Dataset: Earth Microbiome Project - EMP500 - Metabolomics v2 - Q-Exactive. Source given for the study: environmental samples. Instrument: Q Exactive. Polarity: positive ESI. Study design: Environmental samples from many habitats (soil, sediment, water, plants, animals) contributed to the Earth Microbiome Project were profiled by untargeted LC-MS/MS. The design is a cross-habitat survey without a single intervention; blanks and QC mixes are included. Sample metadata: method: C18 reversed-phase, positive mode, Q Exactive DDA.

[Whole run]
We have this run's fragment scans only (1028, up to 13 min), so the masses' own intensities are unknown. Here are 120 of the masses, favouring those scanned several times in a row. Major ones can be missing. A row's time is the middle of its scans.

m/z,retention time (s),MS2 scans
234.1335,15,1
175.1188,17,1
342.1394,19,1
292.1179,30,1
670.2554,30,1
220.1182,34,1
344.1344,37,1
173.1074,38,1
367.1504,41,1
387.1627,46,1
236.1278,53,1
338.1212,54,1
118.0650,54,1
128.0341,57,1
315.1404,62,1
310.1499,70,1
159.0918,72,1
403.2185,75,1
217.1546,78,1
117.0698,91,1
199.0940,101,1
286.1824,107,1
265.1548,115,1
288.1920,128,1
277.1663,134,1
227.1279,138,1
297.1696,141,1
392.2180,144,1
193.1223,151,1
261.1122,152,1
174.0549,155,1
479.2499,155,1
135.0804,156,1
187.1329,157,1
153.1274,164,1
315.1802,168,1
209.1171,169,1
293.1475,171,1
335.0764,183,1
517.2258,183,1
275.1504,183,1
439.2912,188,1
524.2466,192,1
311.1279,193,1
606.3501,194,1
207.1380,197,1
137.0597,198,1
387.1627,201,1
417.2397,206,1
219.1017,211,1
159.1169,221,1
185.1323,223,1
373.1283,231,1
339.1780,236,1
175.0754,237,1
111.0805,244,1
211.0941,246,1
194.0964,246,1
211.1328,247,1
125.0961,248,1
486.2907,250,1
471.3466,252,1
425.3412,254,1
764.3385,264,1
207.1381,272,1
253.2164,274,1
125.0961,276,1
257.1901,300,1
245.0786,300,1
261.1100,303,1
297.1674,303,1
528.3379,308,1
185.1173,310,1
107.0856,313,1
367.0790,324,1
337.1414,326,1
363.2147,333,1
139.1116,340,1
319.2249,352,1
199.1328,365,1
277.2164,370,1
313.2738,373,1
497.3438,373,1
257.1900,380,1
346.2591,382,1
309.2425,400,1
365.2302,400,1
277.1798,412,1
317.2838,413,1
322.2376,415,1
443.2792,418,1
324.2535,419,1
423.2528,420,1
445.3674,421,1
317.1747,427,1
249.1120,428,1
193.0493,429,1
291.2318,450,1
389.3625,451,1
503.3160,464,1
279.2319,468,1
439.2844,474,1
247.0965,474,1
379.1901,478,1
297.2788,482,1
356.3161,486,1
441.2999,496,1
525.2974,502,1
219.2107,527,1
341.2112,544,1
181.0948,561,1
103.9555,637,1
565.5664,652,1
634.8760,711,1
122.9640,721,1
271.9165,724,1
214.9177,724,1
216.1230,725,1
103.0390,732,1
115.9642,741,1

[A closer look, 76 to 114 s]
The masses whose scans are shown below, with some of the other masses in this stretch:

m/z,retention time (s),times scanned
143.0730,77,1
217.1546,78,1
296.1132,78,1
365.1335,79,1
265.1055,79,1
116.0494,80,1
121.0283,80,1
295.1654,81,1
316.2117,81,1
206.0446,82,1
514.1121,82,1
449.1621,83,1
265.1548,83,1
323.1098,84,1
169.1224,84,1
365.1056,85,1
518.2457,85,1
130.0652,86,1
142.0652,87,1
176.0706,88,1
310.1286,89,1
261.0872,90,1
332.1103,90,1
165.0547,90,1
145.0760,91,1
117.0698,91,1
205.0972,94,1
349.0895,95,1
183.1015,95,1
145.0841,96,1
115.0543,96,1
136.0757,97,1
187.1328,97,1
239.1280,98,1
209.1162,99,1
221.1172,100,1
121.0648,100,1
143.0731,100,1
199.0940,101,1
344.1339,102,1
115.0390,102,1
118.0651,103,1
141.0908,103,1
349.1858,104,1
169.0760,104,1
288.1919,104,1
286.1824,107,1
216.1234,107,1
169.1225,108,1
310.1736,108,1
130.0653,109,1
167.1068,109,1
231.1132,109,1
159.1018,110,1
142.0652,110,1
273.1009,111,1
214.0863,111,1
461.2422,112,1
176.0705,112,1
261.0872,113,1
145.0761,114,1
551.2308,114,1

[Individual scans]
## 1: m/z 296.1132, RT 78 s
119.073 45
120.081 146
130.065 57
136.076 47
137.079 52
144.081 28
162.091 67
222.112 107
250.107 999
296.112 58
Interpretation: C14H18NO6+; most likely C14H17NO6 as [M+H]+. No structure assigned. (p = 0.86). Class: Carboxylic acids and derivatives.
Peak assignments:
120.081: C8H10N+
130.065: C9H8N+
136.076: C8H10NO+
162.091: C10H12NO+
222.112: C12H16NO3+ (C2H2O3 lost)
250.107: C13H16NO4+ (CH2O2 lost)
296.112: C14H18NO6+ (precursor)
Possible structures for C14H17NO6 [M+H]+ (probability):
2-[[(1R)-1-carboxy-2-phenylethyl]amino]pentanedioic acid, O=C(O)CCC(NC(Cc1ccccc1)C(=O)O)C(=O)O: 0.11
none of these: 0.89

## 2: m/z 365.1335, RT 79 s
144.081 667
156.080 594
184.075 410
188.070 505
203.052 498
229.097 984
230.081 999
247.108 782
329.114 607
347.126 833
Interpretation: Low-mass fragments fit 156.080 C11H10N+, 144.081 C10H10N+.

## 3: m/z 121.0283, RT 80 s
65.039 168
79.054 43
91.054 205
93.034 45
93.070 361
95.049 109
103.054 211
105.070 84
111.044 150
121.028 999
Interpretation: Ion formula C7H5O2+; adduct and structure open.

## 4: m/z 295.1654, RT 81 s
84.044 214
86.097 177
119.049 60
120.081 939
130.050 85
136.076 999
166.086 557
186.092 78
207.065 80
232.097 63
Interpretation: Level 3: C15H22N2O4 | [M+H]+ | H-Tyr-Leu-OH or isomer | CC(C)CC(NC(=O)C(N)Cc1ccc(O)cc1)C(=O)O. Class: Carboxylic acids and derivatives.
Peak assignments:
84.044: C4H6NO+
86.097: C5H12N+
119.049: C8H7O+
120.081: C8H10N+
136.076: C8H10NO+
166.086: C9H12NO2+

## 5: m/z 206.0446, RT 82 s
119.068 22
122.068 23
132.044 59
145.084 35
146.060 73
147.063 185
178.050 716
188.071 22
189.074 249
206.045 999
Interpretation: C10H8NO4+; most likely C10H7NO4 as [M+H]+. No structure assigned. (p = 0.98).
Peak assignments:
132.044: C8H6NO+ (C2H2O3 lost)
178.050: C9H8NO3+ (CO lost)
206.045: C10H8NO4+ (precursor)
Possible structures for C10H7NO4 [M+H]+ (probability):
xanthurenic acid, O=C(O)c1cc(O)c2cccc(O)c2n1: 0.38
6-hydroxykynurenic acid, O=C(O)c1cc(=O)c2cc(O)ccc2[nH]1: 0.06
(8-hydroxy-4-oxo-1H-quinolin-2-yl) formate, O=COc1cc(=O)c2cccc(O)c2[nH]1: 0.03
none of these: 0.53

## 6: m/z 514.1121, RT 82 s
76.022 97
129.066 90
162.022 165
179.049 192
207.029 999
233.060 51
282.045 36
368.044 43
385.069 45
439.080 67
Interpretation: Best ion formula, uncertain: C20H24N3O11S+. (p = 0.66). Class: Carboxylic acids and derivatives.
Peak assignments:
76.022: C2H6NS+
129.066: C5H9N2O2+
162.022: C5H8NO3S+
207.029: C10H7O5+
368.044: C15H14NO8S+
385.069: C15H17N2O8S+
439.080: C18H19N2O9S+ (C2H5NO2 lost)

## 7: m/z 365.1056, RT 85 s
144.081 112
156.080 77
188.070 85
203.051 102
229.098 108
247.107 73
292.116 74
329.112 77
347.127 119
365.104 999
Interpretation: Low-mass fragments fit 144.081 C10H10N+.

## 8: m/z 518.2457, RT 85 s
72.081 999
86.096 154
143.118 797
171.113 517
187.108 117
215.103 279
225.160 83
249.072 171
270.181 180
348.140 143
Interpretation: Low-mass fragments fit 171.113 C8H15N2O2+, 143.118 C7H15N2O+, 86.096 C5H12N+, 72.081 C4H10N+. Possible markers: 86.096 (leucine or isoleucine immonium). Ranked ion formulas (unconfirmed): C21H36N5O10+ 0.20.

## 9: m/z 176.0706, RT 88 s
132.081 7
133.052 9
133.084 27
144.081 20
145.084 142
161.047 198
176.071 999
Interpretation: C10H10NO2+; most likely C10H9NO2 as [M+H]+. No structure assigned. (p = 0.82).
Peak assignments:
161.047: C9H7NO2+•
176.071: C10H10NO2+ (precursor)

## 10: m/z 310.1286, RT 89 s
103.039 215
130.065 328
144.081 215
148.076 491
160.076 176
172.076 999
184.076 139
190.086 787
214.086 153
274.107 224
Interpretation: C15H20NO6+; most likely C15H19NO6 as [M+H]+. No structure assigned. (p = 0.92).
Peak assignments:
103.039: C4H7O3+
130.065: C9H8N+
144.081: C10H10N+
148.076: C9H10NO+
160.076: C10H10NO+
172.076: C11H10NO+
184.076: C12H10NO+
190.086: C11H12NO2+
214.086: C13H12NO2+
274.107: C15H16NO4+ (2 H2O lost)

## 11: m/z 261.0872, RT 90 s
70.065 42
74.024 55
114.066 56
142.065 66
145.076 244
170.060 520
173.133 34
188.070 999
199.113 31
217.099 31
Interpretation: Likely O=C(O)C1Cc2c([nH]c3ccccc23)C(C(=O)O)N1 (C13H12N2O4, [M+H]+). (p = 0.72).
Peak assignments:
70.065: C4H8N+
74.024: C2H4NO2+
142.065: C10H8N+
145.076: C9H9N2+
170.060: C11H8NO+ (C2H5NO3 lost)
188.070: C11H10NO2+ (C2H3NO2 lost)
Possible structures for C13H12N2O4 [M+H]+ (probability):
O=C(O)C1Cc2c([nH]c3ccccc23)C(C(=O)O)N1: 0.72
none of these: 0.28

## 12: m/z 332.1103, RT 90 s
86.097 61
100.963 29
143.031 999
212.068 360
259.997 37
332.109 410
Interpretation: Elutes with scan 10, and the two masses fit one molecule, C15H19NO6, as [M+H]+ there and [M+Na]+ here. So this ion is probably C15H19NNaO6+.
Peak assignments:
86.097: C5H12N+
143.031: C4H8NaO4+
212.068: C11H11NNaO2+
332.109: C15H19NNaO6+ (precursor)
Possible structures for C15H19NO6 [M+Na]+ (probability):
Cn1cc(OC2OC(CO)C(O)C(O)C2O)c2ccccc21: 0.13
none of these: 0.87

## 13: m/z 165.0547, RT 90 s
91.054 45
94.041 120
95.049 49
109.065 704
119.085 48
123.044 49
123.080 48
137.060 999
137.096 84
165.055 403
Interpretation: Ion formula C9H9O3+; adduct and structure open. (p = 1.00).
Peak assignments:
91.054: C7H7+ (C2H2O3 lost)
94.041: C6H6O+•
95.049: C6H7O+ (C3H2O2 lost)
109.065: C7H9O+ (C2O2 lost)
123.044: C7H7O2+ (C2H2O lost)
137.060: C8H9O2+ (CO lost)
165.055: C9H9O3+ (precursor)

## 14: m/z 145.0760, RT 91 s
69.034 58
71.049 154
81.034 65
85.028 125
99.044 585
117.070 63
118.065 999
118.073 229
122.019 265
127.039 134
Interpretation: Neutral losses: HCN to 118.065. Low-mass fragments fit 118.065 C8H8N+, 117.070 C9H9+.

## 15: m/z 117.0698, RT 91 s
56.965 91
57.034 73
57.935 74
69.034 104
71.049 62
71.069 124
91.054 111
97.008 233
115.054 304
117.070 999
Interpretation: Ion formula C9H9+; adduct and structure open. Possibly formed in the source.

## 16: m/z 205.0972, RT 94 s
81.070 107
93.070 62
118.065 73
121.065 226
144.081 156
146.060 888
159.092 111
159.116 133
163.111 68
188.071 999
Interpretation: [M+H]+ of C11H12N2O2. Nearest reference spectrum Tryptophan, NC(Cc1c[nH]c2ccccc12)C(=O)O; the fit is partial, so an isomer is as likely. The spectrum does not separate it from O=C(O)CNCc1c[nH]c2ccccc12. (Organoheterocyclic compounds / Indoles and derivatives).
Peak assignments:
118.065: C8H8N+ (C3H5NO2 lost)
144.081: C10H10N+ (CH3NO2 lost)
146.060: C9H8NO+ (C2H5NO lost)
159.092: C10H11N2+ (CH2O2 lost)
188.071: C11H10NO2+ (NH3 lost)

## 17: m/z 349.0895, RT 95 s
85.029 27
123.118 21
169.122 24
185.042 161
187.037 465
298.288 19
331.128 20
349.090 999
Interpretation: C15H18NaO8+; most likely C15H18O8 as [M+Na]+. No structure assigned. (p = 0.98).
Peak assignments:
85.029: C4H5O2+
123.118: C9H15+
185.042: C6H10NaO5+
187.037: C9H8NaO3+
349.090: C15H18NaO8+ (precursor)
Possible structures for C15H18O8 [M+Na]+ (probability):
O=C(O)C=Cc1ccccc1OC1OC(CO)C(O)C(O)C1O: 0.16
O=C(C=Cc1ccccc1O)OC1OC(CO)C(O)C(O)C1O: 0.10
O=C(O)C=Cc1ccc(OC2OC(CO)C(O)C(O)C2O)cc1: 0.05
Coumaroyl Hexoside, O=C(C=Cc1ccc(O)cc1)OC1OC(CO)C(O)C(O)C1O: 0.03
none of these: 0.66

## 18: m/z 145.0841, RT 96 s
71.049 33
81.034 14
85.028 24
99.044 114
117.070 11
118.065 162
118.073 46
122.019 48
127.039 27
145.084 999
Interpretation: Best ion formula, uncertain: C10H10N+. The selected precursor is its M+1 isotope peak.

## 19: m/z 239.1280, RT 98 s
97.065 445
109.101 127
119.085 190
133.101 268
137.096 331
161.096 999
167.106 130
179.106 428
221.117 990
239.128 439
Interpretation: C13H19O4+; most likely C13H18O4 as [M+H]+. No structure assigned. (p = 0.89).
Peak assignments:
97.065: C6H9O+
109.101: C8H13+
119.085: C9H11+
133.101: C10H13+
137.096: C9H13O+
161.096: C11H13O+ (C2H6O3 lost)
167.106: C10H15O2+ (C3H4O2 lost)
179.106: C11H15O2+ (C2H4O2 lost)
221.117: C13H17O3+ (H2O lost)
239.128: C13H19O4+ (precursor)

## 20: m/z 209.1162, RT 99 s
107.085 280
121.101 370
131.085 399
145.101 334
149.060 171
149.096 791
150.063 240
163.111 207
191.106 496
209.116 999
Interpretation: Tentatively 12-hydroxyjasmonic acid, O=C(O)CC1CCC(=O)C1CC=CCCO or a related isomer (C12H18O4, [M+H-H2O]+). (p = 0.63).
Peak assignments:
107.085: C8H11+
121.101: C9H13+ (C3H4O3 lost)
131.085: C10H11+ (C2H6O3 lost)
145.101: C11H13+ (CH2O2 + H2O lost)
149.060: C9H9O2+ (C3H8O lost)
149.096: C10H13O+ (C2H4O2 lost)
163.111: C11H15O+ (CH2O2 lost)
191.106: C12H15O2+ (H2O lost)
209.116: C12H17O3+ (precursor)
Possible structures for C12H18O4 [M+H-H2O]+ (probability):
12-hydroxyjasmonic acid, O=C(O)CC1CCC(=O)C1CC=CCCO: 0.17
4'-hydroxyjasmonic acid, CC(O)C=CCC1C(=O)CCC1CC(=O)O: 0.06
none of these: 0.77

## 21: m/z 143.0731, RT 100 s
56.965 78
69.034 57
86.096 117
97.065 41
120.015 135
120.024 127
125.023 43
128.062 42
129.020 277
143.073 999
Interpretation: Not annotated.

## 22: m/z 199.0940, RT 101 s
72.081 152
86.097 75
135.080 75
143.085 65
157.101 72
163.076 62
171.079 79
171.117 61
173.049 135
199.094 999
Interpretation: Not annotated.

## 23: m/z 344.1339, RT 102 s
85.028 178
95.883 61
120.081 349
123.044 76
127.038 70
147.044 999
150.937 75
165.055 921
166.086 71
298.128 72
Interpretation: Ion formula C15H22NO8+; adduct and structure open. (p = 1.00). Class: Organooxygen compounds.
Peak assignments:
85.028: C4H5O2+
123.044: C7H7O2+
127.038: C6H7O3+
147.044: C9H7O2+
165.055: C9H9O3+
166.086: C9H12NO2+
298.128: C14H20NO6+ (CH2O2 lost)

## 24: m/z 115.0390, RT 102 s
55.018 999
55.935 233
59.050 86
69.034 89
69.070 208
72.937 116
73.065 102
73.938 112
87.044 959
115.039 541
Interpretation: C5H7O3+; most likely C5H6O3 as [M+H]+. No structure assigned. (p = 0.77).
Peak assignments:
55.018: C3H3O+ (C2H4O2 lost)
59.050: C3H7O+ (C2O2 lost)
69.034: C4H5O+ (CH2O2 lost)
87.044: C4H7O2+ (CO lost)
115.039: C5H7O3+ (precursor)

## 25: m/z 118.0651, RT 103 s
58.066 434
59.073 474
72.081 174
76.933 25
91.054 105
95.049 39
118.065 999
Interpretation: Ion formula C8H8N+; adduct and structure open.

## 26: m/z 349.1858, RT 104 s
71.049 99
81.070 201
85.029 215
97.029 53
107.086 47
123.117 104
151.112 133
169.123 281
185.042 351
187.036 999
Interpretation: Best ion formula, uncertain: C16H29O8+.

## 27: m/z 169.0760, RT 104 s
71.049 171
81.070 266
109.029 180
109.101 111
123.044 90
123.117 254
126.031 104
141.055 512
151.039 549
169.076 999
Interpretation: No annotation.

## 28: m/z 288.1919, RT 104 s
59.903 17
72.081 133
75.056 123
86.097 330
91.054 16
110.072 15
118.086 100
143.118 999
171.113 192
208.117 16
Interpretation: C13H26N3O4+; most likely C13H25N3O4 as [M+H]+. No structure assigned. (p = 0.98).
Peak assignments:
72.081: C4H10N+
75.056: C2H7N2O+
86.097: C5H12N+
118.086: C5H12NO2+
143.118: C7H15N2O+
171.113: C8H15N2O2+
Possible structures for C13H25N3O4 [M+H]+ (probability):
Gly-Ile-Val, CCC(C)C(NC(=O)CN)C(=O)NC(C(=O)O)C(C)C: 0.23
Gly-Leu-Val, CC(C)CC(NC(=O)CN)C(=O)NC(C(=O)O)C(C)C: 0.07
none of these: 0.70

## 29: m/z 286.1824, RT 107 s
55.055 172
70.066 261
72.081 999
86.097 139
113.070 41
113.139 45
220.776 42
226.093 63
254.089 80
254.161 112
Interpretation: Low-mass fragments fit 86.097 C5H12N+, 72.081 C4H10N+, 70.066 C4H8N+, 55.055 C4H7+. Possible markers: 70.066 (proline immonium).

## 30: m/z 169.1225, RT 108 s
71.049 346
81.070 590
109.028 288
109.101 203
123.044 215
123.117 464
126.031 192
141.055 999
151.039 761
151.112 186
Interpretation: C10H17O2+; most likely C10H16O2 as [M+H]+. No structure assigned. (p = 0.92).
Peak assignments:
71.049: C4H7O+ (C6H10O lost)
81.070: C6H9+ (C4H8O2 lost)
109.101: C8H13+ (C2H4O2 lost)
123.117: C9H15+ (CH2O2 lost)
151.112: C10H15O+ (H2O lost)

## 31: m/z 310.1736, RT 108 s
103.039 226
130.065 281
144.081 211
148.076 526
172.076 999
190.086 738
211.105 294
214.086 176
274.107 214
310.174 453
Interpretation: Elutes with scan 28, and together they fit one molecule, C13H25N3O4, as [M+H]+ there and [M+Na]+ here. So this ion is probably C13H25N3NaO4+.
Peak assignments:
103.039: C4H7O3+
130.065: C9H8N+
144.081: C10H10N+
148.076: C9H10NO+
172.076: C11H10NO+
190.086: C11H12NO2+
211.105: C8H16N2NaO3+ (C5H9NO lost)
310.174: C13H25N3NaO4+ (precursor)

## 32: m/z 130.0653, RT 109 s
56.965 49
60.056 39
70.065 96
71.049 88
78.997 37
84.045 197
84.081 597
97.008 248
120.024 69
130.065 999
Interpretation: Best ion formula, uncertain: C9H8N+. Possibly formed in the source.

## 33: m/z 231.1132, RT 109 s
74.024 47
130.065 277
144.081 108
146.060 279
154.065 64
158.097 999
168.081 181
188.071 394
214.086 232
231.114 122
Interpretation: [M+H]+, C13H14N2O2, CC1NC(C(=O)O)Cc2c1[nH]c1ccccc21, Tetrahydroharman-3-carboxylic acid [level 2]. Belongs to Harmala alkaloids.
Peak assignments:
74.024: C2H4NO2+
130.065: C9H8N+ indolylmethyl (quinolinium)
144.081: C10H10N+ (C3H5NO2 lost)
146.060: C9H8NO+ (C4H7NO lost)
154.065: C11H8N+ (C2H7NO2 lost)
158.097: C11H12N+ (C2H3NO2 lost)
168.081: C12H10N+ (CH5NO2 lost)
188.071: C11H10NO2+ (C2H5N lost)
214.086: C13H12NO2+ (NH3 lost)
231.114: C13H15N2O2+ (precursor)

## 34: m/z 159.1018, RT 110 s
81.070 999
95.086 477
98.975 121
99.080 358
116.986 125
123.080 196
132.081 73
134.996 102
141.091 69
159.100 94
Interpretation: C8H15O3+; most likely C8H14O3 as [M+H]+. No structure assigned. (p = 0.79).
Peak assignments:
81.070: C6H9+ (C2H6O3 lost)
95.086: C7H11+ (CH2O2 + H2O lost)
99.080: C6H11O+ (C2H4O2 lost)
123.080: C8H11O+ (2 H2O lost)
141.091: C8H13O2+ (H2O lost)
159.100: C8H15O3+ (precursor)

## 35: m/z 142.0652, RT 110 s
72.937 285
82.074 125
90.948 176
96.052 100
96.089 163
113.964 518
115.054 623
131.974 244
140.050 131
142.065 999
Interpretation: Ion formula C10H8N+; adduct and structure open. This ion alone may not settle the call.

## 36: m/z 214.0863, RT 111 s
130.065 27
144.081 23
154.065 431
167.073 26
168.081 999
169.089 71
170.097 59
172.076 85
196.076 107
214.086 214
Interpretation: Appears at about the same time as scan 33, and the two masses fit one molecule, C13H14N2O2, as [M+H]+ there and [M+H-NH3]+ here. That would make the ion C13H12NO2+.
Peak assignments:
154.065: C11H8N+ (C2H4O2 lost)
168.081: C12H10N+ (CH2O2 lost)
170.097: C12H12N+ (CO2 lost)
172.076: C11H10NO+ (C2H2O lost)
196.076: C13H10NO+ (H2O lost)
214.086: C13H12NO2+ (precursor)

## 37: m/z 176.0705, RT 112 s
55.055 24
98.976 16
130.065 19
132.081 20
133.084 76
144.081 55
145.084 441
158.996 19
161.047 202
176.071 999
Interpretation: C10H10NO2+; most likely C10H9NO2 as [M+H]+. No structure assigned.

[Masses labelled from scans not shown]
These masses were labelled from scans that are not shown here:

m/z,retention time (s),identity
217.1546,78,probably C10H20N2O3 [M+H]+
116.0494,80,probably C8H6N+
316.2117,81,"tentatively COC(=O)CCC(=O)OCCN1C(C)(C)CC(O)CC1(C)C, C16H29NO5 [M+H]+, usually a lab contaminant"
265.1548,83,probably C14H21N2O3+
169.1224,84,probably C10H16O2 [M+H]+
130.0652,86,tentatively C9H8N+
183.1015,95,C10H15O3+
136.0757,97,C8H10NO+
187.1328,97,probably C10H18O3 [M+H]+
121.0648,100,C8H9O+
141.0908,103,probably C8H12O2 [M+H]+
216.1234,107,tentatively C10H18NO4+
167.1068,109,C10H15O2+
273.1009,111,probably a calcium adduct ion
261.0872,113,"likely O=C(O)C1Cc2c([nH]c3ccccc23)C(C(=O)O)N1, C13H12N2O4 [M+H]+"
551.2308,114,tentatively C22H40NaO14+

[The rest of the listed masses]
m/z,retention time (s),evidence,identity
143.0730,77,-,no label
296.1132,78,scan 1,probably C14H17NO6 [M+H]+
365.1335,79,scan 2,no label
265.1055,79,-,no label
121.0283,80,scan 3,probably C7H5O2+
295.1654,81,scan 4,"tentatively H-Tyr-Leu-OH or an isomer, C15H22N2O4 [M+H]+"
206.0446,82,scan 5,probably C10H7NO4 [M+H]+
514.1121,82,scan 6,tentatively C20H24N3O11S+
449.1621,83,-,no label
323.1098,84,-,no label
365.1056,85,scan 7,no label
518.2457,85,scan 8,no label
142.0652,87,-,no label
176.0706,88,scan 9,probably C10H9NO2 [M+H]+
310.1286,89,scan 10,probably C15H19NO6 [M+H]+
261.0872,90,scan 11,"likely O=C(O)C1Cc2c([nH]c3ccccc23)C(C(=O)O)N1, C13H12N2O4 [M+H]+"
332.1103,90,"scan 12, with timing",probably [M+Na]+ of the molecule that gives 310.1286 (C15H19NO6)
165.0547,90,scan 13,C9H9O3+
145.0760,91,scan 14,no label
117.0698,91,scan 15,probably C9H9+
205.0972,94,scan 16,"tentatively Tryptophan or an isomer, C11H12N2O2 [M+H]+"
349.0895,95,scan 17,probably C15H18O8 [M+Na]+
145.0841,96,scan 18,perhaps an isotope peak of C10H10N+
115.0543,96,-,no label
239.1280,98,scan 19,probably C13H18O4 [M+H]+
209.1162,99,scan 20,"tentatively 12-hydroxyjasmonic acid or an isomer, C12H18O4 [M+H-H2O]+"
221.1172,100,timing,probably [M+H-H2O]+ of the molecule that gives 239.1280 (C13H18O4)
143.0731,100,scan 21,no label
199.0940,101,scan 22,no label
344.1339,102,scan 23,C15H22NO8+
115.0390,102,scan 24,probably C5H6O3 [M+H]+
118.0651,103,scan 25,probably C8H8N+
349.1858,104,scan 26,tentatively C16H29O8+
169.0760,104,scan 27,no label
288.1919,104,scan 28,probably C13H25N3O4 [M+H]+
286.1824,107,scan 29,no label
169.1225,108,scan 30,probably C10H16O2 [M+H]+
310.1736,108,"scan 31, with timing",probably [M+Na]+ of the molecule that gives 288.1919 (C13H25N3O4)
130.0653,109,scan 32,tentatively C9H8N+
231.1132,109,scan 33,"putatively Tetrahydroharman-3-carboxylic acid, C13H14N2O2 [M+H]+"
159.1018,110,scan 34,probably C8H14O3 [M+H]+
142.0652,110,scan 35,probably C10H8N+
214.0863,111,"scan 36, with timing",probably [M+H-NH3]+ of the molecule that gives 231.1132 (putatively Tetrahydroharman-3-carboxylic acid)
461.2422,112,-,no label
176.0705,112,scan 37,probably C10H9NO2 [M+H]+
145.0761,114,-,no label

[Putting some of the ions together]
- At 89 s, 2 masses probably come from one molecule, C15H19NO6: 310.1286 [M+H]+ and 332.1103 [M+Na]+.
- At 98 s, 2 masses probably come from one molecule, C13H18O4: 239.1280 [M+H]+ and 221.1172 [M+H-H2O]+.
- At 104 s, 2 masses probably come from one molecule, C13H25N3O4: 288.1919 [M+H]+ and 310.1736 [M+Na]+.
- At 109 s, 2 masses probably come from one molecule, putatively Tetrahydroharman-3-carboxylic acid (C13H14N2O2): 231.1132 [M+H]+ and 214.0863 [M+H-NH3]+.